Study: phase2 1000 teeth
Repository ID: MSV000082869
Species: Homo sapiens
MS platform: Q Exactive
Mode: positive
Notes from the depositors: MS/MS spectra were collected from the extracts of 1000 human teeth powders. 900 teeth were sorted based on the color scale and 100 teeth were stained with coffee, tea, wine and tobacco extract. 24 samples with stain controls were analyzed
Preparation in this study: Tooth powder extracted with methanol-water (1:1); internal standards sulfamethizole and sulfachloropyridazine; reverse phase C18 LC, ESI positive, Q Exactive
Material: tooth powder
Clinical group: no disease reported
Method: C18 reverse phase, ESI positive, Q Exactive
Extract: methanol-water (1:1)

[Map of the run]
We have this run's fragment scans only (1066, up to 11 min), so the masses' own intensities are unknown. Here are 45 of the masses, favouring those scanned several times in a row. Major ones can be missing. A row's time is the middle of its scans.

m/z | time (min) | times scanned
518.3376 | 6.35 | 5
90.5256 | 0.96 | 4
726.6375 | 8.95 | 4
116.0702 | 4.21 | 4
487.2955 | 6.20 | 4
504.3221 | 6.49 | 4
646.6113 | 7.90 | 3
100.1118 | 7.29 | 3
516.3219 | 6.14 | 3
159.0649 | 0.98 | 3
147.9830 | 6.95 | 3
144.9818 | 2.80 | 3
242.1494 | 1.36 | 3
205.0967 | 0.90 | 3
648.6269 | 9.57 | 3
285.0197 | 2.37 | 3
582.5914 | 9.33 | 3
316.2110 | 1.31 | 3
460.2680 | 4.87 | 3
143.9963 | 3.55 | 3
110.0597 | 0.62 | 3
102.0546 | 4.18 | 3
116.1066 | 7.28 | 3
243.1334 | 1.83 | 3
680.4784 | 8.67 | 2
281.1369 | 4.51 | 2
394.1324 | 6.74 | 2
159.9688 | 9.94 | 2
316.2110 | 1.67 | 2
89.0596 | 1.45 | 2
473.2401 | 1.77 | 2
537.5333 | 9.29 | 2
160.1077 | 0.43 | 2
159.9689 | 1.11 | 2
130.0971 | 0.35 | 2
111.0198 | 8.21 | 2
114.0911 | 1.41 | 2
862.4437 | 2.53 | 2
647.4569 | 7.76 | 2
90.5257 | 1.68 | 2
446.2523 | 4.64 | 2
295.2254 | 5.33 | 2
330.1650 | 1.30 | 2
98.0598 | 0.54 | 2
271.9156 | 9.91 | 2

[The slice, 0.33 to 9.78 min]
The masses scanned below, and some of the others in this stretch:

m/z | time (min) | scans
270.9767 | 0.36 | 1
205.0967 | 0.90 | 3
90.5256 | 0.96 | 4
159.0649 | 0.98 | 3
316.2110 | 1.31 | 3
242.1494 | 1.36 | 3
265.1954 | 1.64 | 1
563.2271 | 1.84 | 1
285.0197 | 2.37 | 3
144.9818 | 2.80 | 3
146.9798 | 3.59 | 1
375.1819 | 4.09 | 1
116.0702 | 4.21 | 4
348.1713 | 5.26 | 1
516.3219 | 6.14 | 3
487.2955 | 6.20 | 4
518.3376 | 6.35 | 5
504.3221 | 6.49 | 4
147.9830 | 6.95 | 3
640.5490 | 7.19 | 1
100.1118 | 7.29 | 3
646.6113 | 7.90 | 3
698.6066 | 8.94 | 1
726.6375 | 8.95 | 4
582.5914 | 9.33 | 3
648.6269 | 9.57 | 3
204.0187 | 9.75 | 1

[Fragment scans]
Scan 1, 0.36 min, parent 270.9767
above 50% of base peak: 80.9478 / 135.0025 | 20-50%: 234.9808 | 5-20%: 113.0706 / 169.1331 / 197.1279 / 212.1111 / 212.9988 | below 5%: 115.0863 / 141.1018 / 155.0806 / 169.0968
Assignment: Not annotated.

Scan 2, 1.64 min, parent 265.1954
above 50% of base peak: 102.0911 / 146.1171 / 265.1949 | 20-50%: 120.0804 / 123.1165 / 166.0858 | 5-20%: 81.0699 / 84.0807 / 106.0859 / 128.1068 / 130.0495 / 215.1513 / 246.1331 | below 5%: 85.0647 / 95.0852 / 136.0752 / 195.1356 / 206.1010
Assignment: Low-mass fragments fit 146.1171 C7H16NO2+, 106.0859 C4H12NO2+, 102.0911 C5H12NO+, 81.0699 C6H9+.

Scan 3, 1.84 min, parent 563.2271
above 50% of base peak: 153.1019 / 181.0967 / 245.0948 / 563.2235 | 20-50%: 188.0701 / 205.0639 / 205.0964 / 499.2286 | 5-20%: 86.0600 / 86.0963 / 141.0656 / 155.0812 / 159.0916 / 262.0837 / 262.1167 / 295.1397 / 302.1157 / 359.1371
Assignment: Low-mass fragments fit 159.0916 C10H11N2+, 155.0812 C7H11N2O2+, 153.1019 C8H13N2O+, 141.0656 C6H9N2O2+, 86.0963 C5H12N+, 86.0600 C4H8NO+. Commonly read as 159.0916 (tryptophan immonium), though other structures fit. Ranked ion formulas (unconfirmed): C25H35N6O7S+, score 0.10.

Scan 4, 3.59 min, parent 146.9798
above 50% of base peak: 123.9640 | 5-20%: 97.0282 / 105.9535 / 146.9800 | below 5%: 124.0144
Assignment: Likely inorganic or metal-containing ion.

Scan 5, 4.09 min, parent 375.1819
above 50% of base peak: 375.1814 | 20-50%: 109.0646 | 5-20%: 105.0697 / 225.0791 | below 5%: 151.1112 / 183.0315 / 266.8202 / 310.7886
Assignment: Tentative composition C21H28ClN2O2+.
Fragment ions: 375.1814: C21H28ClN2O2+ (precursor) | 225.0791: C11H14ClN2O+ | 183.0315: C8H8ClN2O+ | 151.1112: C10H15O+ | 109.0646: C7H9O+ | 105.0697: C8H9+

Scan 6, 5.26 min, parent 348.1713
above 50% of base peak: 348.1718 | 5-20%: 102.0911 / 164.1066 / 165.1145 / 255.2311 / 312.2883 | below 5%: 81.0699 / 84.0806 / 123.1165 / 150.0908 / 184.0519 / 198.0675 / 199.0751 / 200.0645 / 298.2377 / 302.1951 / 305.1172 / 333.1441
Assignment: Low-mass fragments fit 164.1066 C10H14NO+, 150.0908 C9H12NO+, 123.1165 C9H15+, 102.0911 C5H12NO+, 84.0806 C5H10N+, 81.0699 C6H9+.

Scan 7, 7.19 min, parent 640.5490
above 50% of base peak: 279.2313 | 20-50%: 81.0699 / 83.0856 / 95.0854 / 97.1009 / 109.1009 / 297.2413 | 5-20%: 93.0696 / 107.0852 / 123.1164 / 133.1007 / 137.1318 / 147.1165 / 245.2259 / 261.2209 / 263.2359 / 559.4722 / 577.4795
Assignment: Tentative composition C38H74NO6+.
Fragment ions: 577.4795: C36H65O5+ | 559.4722: C36H63O4+ | 297.2413: C18H33O3+ | 279.2313: C18H31O2+ | 263.2359: C18H31O+ | 261.2209: C18H29O+ | 245.2259: C18H29+ | 147.1165: C11H15+ | 137.1318: C10H17+ | 133.1007: C10H13+ | 123.1164: C9H15+ | 109.1009: C8H13+ | 107.0852: C8H11+ | 97.1009: C7H13+ | 95.0854: C7H11+ | 93.0696: C7H9+ | 83.0856: C6H11+ | 81.0699: C6H9+

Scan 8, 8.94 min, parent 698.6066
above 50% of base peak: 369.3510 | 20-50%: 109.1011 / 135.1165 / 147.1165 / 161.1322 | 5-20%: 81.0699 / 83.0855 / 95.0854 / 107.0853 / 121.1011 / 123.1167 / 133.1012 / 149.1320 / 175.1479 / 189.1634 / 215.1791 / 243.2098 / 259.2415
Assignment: C45H80NO4+; most likely C45H76O4 as [M+NH4]+. No structure assigned.
Fragment ions: 369.3510: C27H45+ | 259.2415: C19H31+ | 243.2098: C18H27+ | 215.1791: C16H23+ | 189.1634: C14H21+ | 175.1479: C13H19+ | 161.1322: C12H17+ | 149.1320: C11H17+ | 147.1165: C11H15+ | 135.1165: C10H15+ | 133.1012: C10H13+ | 123.1167: C9H15+ | 121.1011: C9H13+ | 109.1011: C8H13+ | 107.0853: C8H11+ | 95.0854: C7H11+ | 83.0855: C6H11+ | 81.0699: C6H9+

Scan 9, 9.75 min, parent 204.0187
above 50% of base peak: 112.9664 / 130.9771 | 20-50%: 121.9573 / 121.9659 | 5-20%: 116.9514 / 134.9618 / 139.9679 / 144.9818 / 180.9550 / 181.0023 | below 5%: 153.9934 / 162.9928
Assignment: Likely inorganic or metal-containing ion.

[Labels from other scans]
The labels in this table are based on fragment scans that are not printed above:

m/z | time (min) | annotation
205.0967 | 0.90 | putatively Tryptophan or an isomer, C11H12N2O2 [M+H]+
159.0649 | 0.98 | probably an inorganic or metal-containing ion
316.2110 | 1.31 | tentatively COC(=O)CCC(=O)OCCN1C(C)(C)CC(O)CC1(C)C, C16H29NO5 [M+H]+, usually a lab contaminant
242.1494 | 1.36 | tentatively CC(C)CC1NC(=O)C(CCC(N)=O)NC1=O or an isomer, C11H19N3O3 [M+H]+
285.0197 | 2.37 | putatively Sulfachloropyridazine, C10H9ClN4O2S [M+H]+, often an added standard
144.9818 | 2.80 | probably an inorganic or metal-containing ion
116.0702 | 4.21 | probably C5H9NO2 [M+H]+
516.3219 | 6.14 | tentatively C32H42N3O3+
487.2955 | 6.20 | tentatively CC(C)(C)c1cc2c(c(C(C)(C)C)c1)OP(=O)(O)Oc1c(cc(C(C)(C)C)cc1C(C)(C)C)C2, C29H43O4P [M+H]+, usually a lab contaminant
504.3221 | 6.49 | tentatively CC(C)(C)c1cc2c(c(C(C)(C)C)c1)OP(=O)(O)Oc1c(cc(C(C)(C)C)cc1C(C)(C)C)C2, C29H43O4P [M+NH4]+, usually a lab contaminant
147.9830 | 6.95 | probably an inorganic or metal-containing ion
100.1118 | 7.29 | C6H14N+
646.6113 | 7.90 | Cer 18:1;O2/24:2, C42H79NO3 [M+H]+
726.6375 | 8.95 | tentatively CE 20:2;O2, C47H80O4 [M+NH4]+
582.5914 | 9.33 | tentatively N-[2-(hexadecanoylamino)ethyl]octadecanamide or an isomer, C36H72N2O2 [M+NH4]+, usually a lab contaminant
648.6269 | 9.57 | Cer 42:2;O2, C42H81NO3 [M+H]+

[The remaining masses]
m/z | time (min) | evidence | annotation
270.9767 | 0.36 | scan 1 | not assigned
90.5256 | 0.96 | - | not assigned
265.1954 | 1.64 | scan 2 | not assigned
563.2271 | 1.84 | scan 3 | not assigned
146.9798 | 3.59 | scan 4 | probably an inorganic or metal-containing ion
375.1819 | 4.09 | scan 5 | tentatively C21H28ClN2O2+
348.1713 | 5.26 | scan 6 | not assigned
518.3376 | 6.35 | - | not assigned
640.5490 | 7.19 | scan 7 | tentatively C38H74NO6+
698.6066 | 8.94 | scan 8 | probably C45H76O4 [M+NH4]+
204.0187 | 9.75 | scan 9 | probably an inorganic or metal-containing ion